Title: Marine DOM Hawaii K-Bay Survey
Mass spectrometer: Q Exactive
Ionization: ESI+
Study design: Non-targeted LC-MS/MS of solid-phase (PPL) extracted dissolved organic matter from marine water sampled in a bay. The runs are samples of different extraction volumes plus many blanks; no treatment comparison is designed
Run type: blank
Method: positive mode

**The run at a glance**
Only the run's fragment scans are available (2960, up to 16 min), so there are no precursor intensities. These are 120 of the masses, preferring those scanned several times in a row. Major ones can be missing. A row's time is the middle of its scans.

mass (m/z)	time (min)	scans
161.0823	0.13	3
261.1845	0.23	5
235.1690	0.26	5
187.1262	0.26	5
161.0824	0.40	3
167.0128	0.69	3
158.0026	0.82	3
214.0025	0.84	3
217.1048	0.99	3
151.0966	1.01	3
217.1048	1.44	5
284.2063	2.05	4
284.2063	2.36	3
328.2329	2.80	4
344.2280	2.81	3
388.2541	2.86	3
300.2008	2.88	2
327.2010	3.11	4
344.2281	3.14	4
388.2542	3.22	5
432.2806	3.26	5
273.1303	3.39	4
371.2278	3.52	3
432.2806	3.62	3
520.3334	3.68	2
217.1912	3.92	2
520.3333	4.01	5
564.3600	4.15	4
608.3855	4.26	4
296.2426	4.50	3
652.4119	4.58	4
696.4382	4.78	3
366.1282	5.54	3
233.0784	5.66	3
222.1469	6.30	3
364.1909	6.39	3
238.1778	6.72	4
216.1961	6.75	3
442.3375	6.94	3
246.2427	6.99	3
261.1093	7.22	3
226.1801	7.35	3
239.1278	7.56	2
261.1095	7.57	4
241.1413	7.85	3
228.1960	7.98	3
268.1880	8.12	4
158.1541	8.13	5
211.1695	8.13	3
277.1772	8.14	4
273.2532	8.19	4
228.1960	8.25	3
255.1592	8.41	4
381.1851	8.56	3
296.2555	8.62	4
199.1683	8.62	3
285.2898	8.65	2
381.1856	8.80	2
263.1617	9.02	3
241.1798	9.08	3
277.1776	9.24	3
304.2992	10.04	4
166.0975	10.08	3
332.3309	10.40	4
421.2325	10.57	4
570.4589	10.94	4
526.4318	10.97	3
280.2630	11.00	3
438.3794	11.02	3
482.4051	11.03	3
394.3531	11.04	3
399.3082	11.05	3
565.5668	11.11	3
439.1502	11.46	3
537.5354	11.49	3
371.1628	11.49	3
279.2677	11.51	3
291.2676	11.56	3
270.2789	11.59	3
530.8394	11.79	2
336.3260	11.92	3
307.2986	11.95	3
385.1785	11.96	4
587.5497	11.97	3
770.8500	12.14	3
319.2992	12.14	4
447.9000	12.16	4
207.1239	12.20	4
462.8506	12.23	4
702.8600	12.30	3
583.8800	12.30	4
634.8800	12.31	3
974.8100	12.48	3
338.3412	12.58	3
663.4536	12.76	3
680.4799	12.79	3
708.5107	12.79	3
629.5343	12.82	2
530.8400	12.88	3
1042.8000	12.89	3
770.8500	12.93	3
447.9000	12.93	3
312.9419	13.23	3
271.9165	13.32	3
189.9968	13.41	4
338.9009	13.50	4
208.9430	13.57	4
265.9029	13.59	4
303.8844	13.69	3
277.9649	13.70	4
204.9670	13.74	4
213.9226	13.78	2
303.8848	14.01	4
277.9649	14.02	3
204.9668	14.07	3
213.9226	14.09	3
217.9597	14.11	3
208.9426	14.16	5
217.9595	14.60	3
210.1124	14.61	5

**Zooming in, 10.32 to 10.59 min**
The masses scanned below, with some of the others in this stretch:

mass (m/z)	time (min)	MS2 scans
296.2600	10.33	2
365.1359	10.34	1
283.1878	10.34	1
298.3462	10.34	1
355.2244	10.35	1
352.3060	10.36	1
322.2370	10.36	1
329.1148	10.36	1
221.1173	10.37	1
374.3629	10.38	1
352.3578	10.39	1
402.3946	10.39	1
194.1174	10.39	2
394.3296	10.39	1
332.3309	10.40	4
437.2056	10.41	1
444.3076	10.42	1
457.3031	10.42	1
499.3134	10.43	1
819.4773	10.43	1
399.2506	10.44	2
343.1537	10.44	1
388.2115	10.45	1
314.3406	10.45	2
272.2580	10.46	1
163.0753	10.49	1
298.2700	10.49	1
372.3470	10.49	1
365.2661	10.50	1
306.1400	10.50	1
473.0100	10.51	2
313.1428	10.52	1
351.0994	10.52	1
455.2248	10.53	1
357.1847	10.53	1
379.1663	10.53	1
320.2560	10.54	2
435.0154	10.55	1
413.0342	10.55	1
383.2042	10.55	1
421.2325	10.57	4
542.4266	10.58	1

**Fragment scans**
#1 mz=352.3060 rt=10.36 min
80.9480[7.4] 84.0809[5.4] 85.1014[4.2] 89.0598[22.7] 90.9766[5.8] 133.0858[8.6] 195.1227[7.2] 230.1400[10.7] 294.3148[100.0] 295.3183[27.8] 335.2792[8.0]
Best ion formula, uncertain: C18H42NO5+.

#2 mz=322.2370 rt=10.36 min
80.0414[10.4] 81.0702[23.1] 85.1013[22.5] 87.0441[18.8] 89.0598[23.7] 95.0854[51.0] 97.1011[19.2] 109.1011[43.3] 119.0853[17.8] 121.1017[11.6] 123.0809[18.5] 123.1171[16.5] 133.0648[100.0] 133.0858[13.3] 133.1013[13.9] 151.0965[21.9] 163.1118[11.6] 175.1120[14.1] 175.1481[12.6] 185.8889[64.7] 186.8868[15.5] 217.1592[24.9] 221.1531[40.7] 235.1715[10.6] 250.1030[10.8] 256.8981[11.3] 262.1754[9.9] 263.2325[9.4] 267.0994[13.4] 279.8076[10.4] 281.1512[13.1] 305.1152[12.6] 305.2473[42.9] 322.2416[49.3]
Best ion formula, uncertain: C19H32NO3+.
Peaks: 322.2416 = C19H32NO3+ precursor; 221.1531 = C14H21O2+; 217.1592 = C15H21O+; 175.1481 = C13H19+; 175.1120 = C12H15O+; 163.1118 = C11H15O+; 133.1013 = C10H13+; 133.0648 = C9H9O+; 123.1171 = C9H15+; 123.0809 = C8H11O+; 121.1017 = C9H13+; 119.0853 = C9H11+; 109.1011 = C8H13+; 97.1011 = C7H13+; 95.0854 = C7H11+; 87.0441 = C4H7O2+; 85.1013 = C6H13+; 81.0702 = C6H9+

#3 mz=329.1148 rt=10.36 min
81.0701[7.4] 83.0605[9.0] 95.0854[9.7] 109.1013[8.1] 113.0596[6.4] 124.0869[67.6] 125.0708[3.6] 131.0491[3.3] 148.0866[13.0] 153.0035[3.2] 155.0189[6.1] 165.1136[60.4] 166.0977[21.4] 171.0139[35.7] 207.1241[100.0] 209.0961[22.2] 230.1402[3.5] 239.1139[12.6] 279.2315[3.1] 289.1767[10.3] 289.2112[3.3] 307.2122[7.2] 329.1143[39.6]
Low-mass fragments fit 148.0866 C8H10N3+, 124.0869 C6H10N3+, 109.1013 C8H13+, 95.0854 C7H11+, 83.0605 C4H7N2+, 81.0701 C6H9+.

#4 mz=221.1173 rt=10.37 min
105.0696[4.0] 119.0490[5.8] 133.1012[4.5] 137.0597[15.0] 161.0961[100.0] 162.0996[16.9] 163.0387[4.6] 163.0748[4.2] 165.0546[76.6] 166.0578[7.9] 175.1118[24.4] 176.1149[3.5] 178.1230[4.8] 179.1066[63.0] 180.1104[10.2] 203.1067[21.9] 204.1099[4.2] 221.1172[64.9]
The ion is C13H17O3+.
Peaks: 221.1172 = C13H17O3+ precursor; 203.1067 = C13H15O2+ loss of H2O; 179.1066 = C11H15O2+ loss of C2H2O; 175.1118 = C12H15O+ loss of CH2O2; 165.0546 = C9H9O3+ loss of C4H8; 163.0748 = C10H11O2+ loss of C3H6O; 163.0387 = C9H7O3+ loss of C4H10; 161.0961 = C11H13O+ loss of C2H4O2; 137.0597 = C8H9O2+ loss of C5H8O; 133.1012 = C10H13+ loss of C3H4O3; 119.0490 = C8H7O+; 105.0696 = C8H9+

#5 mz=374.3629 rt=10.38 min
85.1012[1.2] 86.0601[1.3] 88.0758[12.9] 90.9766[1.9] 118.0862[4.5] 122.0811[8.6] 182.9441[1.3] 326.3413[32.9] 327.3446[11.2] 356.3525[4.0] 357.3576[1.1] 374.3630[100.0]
[M+H]+ of C22H47NO3; a weak lead is N,N-bis(2-hydroxyethyl)octadecan-1-amine oxide, CCCCCCCCCCCCCCCCCC[N+]([O-])(CCO)CCO or something close to it.
Peaks: 374.3630 = C22H48NO3+ precursor; 356.3525 = C22H46NO2+ loss of H2O; 326.3413 = C21H44NO+ loss of CH4O2; 122.0811 = C4H12NO3+; 118.0862 = C5H12NO2+; 88.0758 = C4H10NO+

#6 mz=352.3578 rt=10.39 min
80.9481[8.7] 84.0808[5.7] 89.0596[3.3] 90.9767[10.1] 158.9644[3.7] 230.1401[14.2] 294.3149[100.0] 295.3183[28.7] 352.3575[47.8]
Best ion formula, uncertain: C23H46NO+.
Ranked candidates for C23H45NO [M+H]+: 4-[8-(2-octylcyclopropyl)octylamino]butan-2-one, CCCCCCCCC1CC1CCCCCCCCNCCC(C)=O: 0.18; 2-[bis(5-methyl-2-propan-2-ylcyclohexyl)amino]propan-2-ol, CC1CCC(C(C)C)C(N(C2CC(C)CCC2C(C)C)C(C)(C)O)C1: 0.04; 21-(methylamino)docos-21-en-2-one, C=C(CCCCCCCCCCCCCCCCCCC(C)=O)NC: 0.03; none of these: 0.75
Peaks: 352.3575 = C23H46NO+ precursor; 294.3149 = C20H40N+ loss of C3H6O; 84.0808 = C5H10N+

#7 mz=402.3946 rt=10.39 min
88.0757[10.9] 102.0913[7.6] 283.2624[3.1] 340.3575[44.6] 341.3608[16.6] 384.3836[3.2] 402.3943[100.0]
[M+H]+ of C24H51NO3; a weak lead is 2-[2-(2-hydroxyethoxy)ethyl-octadecylamino]ethanol, CCCCCCCCCCCCCCCCCCN(CCO)CCOCCO or something close to it.
Peaks: 402.3943 = C24H52NO3+ precursor; 384.3836 = C24H50NO2+ loss of H2O; 340.3575 = C22H46NO+ loss of C2H6O2; 102.0913 = C5H12NO+; 88.0757 = C4H10NO+

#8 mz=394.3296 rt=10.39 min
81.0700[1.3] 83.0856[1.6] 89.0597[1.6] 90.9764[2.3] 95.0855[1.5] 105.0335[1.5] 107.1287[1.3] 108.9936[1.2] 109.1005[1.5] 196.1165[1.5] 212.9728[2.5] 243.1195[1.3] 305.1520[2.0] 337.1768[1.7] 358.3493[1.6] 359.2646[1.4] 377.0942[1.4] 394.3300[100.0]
Best ion formula, uncertain: C24H44NO3+. This scan alone may not settle the call.

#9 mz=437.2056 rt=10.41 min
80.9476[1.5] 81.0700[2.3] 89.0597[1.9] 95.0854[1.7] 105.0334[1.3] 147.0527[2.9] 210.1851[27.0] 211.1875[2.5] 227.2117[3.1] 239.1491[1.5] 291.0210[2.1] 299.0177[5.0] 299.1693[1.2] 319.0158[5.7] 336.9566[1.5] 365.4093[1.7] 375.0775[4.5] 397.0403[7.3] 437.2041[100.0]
Low-mass fragments fit 95.0854 C7H11+, 89.0597 C4H9O2+, 81.0700 C6H9+.

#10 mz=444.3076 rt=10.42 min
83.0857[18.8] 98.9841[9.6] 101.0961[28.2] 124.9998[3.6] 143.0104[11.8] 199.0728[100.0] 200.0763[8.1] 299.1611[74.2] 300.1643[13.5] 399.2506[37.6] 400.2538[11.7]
C20H47NO7P+; most likely C20H43O7P as [M+NH4]+. No structure assigned.
Ranked candidates for C20H43O7P [M+NH4]+: CCCCCCOCCOP(=O)(OCCOCCCC)OCCOCCCC (in silico): 0.10; none of these: 0.90
Peaks: 399.2506 = C18H40O7P+ loss of C2H7N; 299.1611 = C12H28O6P+; 199.0728 = C6H16O5P+; 143.0104 = C2H8O5P+; 101.0961 = C6H13O+; 98.9841 = H4O4P+; 83.0857 = C6H11+

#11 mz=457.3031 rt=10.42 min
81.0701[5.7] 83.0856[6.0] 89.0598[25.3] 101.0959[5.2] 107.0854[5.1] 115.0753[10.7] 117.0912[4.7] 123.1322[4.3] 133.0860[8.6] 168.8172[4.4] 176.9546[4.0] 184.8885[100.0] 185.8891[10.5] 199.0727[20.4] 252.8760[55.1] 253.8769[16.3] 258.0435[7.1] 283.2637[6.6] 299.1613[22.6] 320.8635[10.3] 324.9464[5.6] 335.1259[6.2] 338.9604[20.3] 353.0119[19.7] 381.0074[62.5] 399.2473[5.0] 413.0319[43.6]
Low-mass fragments fit 107.0854 C8H11+, 89.0598 C4H9O2+, 83.0856 C6H11+, 81.0701 C6H9+. Often a marker: 89.0598 (polyethylene glycol unit); isomers are possible.

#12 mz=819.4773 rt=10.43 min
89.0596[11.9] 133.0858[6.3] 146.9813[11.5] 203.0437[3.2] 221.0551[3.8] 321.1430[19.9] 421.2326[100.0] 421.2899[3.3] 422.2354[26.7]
The ion is C36H78NaO14P2+.
Peaks: 321.1430 = C12H27NaO6P+; 133.0858 = C6H13O3+; 89.0596 = C4H9O2+

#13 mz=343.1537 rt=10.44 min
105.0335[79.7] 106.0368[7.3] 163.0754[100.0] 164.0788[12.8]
Tentatively Di(propylene glycol) dibenzoate, CC(COCC(C)OC(=O)c1ccccc1)OC(=O)c1ccccc1 (C20H22O5, [M+H]+).
Ranked candidates for C20H22O5 [M+H]+: Di(propylene glycol) dibenzoate, CC(COCC(C)OC(=O)c1ccccc1)OC(=O)c1ccccc1: 0.61; 2-(2-benzoyloxypropoxy)propyl benzoate, CC(COC(=O)c1ccccc1)OCC(C)OC(=O)c1ccccc1: 0.11; 3-(3-benzoyloxypropoxy)propyl benzoate, O=C(OCCCOCCCOC(=O)c1ccccc1)c1ccccc1: 0.10; 2-(1-benzoyloxypropan-2-yloxy)propyl benzoate, CC(COC(=O)c1ccccc1)OC(C)COC(=O)c1ccccc1: 0.09; none of these: 0.09
Peaks: 163.0754 = C10H11O2+; 105.0335 = C7H5O+

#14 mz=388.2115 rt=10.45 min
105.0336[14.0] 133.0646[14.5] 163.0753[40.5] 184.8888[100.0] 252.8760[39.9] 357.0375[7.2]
The ion is C22H30NO5+. This scan alone may not settle the call. Much of the strong signal is not assigned to this ion.

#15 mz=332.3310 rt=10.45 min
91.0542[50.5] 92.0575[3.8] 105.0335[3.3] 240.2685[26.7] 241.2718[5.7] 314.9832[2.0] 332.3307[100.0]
Benzyl-dimethyl-tetradecylammonium, CCCCCCCCCCCCCC[N+](C)(C)Cc1ccccc1 or a close isomer (C23H42N, [M]+).
Peaks: 332.3307 = C23H42N+ precursor; 240.2685 = C16H34N+ loss of C7H8; 91.0542 = C7H7+

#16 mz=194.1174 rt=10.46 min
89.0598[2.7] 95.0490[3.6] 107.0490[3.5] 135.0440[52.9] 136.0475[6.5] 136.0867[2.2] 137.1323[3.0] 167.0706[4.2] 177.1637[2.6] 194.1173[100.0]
The ion is C11H16NO2+.
Ranked candidates for C11H16NO2 [M]+: (4-carboxyphenyl)methyl-trimethylazanium, C[N+](C)(C)Cc1ccc(C(=O)O)cc1: 0.09; C[N+](C)(C)CC(=O)c1ccc(O)cc1 (in silico): 0.05; none of these: 0.86
Peaks: 194.1173 = C11H16NO2+ precursor; 135.0440 = C8H7O2+ loss of C3H9N; 107.0490 = C7H7O+ loss of C4H9NO; 95.0490 = C6H7O+ loss of C5H9NO

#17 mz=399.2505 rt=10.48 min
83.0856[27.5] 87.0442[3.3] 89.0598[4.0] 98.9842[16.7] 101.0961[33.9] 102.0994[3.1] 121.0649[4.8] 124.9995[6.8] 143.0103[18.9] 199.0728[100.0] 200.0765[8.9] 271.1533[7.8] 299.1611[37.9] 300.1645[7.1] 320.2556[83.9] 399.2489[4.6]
Formula C18H39O7P, ion [M+H]+. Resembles Tri(butoxyethyl)phosphate (CCCCOCCOP(=O)(OCCOCCCC)OCCOCCCC) but not peak for peak; possibly an isomer.
Peaks: 399.2489 = C18H40O7P+ precursor; 299.1611 = C12H28O6P+; 199.0728 = C6H16O5P+; 143.0103 = C2H8O5P+; 124.9995 = C2H6O4P+; 101.0961 = C6H13O+; 98.9842 = H4O4P+; 83.0856 = C6H11+

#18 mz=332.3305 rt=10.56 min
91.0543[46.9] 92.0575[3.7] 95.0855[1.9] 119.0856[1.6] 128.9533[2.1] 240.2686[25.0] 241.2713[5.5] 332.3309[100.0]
Benzyl-dimethyl-tetradecylammonium, CCCCCCCCCCCCCC[N+](C)(C)Cc1ccccc1 or a close isomer (C23H42N, [M]+).
Peaks: 332.3309 = C23H42N+ precursor; 240.2686 = C16H34N+ loss of C7H8; 91.0543 = C7H7+

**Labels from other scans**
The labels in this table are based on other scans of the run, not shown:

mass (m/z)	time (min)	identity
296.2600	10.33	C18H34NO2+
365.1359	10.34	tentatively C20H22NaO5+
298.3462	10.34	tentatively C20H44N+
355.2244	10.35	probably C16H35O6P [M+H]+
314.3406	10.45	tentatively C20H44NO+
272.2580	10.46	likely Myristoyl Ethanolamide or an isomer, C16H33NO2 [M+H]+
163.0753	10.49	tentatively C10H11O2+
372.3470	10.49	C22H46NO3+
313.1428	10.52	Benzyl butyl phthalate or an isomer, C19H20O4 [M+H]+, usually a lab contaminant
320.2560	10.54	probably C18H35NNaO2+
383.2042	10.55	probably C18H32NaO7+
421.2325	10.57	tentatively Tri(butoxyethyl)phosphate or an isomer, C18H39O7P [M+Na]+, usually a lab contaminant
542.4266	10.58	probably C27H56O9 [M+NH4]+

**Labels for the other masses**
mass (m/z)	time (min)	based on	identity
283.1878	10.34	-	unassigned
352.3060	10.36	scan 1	tentatively C18H42NO5+
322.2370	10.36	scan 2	tentatively C19H32NO3+
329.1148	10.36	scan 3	unassigned
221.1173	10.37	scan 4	C13H17O3+
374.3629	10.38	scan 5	tentatively N,N-bis(2-hydroxyethyl)octadecan-1-amine oxide or an isomer, C22H47NO3 [M+H]+, usually a lab contaminant
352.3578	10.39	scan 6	tentatively C23H46NO+
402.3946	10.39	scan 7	tentatively 2-[2-(2-hydroxyethoxy)ethyl-octadecylamino]ethanol or an isomer, C24H51NO3 [M+H]+, usually a lab contaminant
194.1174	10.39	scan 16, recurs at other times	C11H16NO2+ (perhaps background, or a peak's tail)
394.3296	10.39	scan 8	tentatively C24H44NO3+
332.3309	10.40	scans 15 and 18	Benzyl-dimethyl-tetradecylammonium or an isomer, C23H42N [M]+, usually a lab contaminant
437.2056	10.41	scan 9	unassigned
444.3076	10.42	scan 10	probably C20H43O7P [M+NH4]+
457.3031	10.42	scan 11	unassigned
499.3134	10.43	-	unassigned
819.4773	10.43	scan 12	C36H78NaO14P2+
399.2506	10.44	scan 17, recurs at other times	tentatively Tri(butoxyethyl)phosphate or an isomer, C18H39O7P [M+H]+, usually a lab contaminant (perhaps background, or a peak's tail)
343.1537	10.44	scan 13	tentatively Di(propylene glycol) dibenzoate, C20H22O5 [M+H]+, usually a lab contaminant
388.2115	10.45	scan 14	probably C22H30NO5+ (the spectrum may be mixed)
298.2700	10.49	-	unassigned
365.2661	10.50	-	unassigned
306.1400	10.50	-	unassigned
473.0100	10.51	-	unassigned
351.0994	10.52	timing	probably [M+K]+ of the molecule that gives 313.1428 (Benzyl butyl phthalate or an isomer), usually a lab contaminant
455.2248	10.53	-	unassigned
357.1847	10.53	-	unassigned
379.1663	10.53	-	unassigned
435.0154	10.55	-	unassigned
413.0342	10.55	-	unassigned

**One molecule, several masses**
- At 10.52 min, 2 masses probably come from one molecule, Benzyl butyl phthalate or an isomer (C19H20O4), usually a lab contaminant: 313.1428 [M+H]+ and 351.0994 [M+K]+.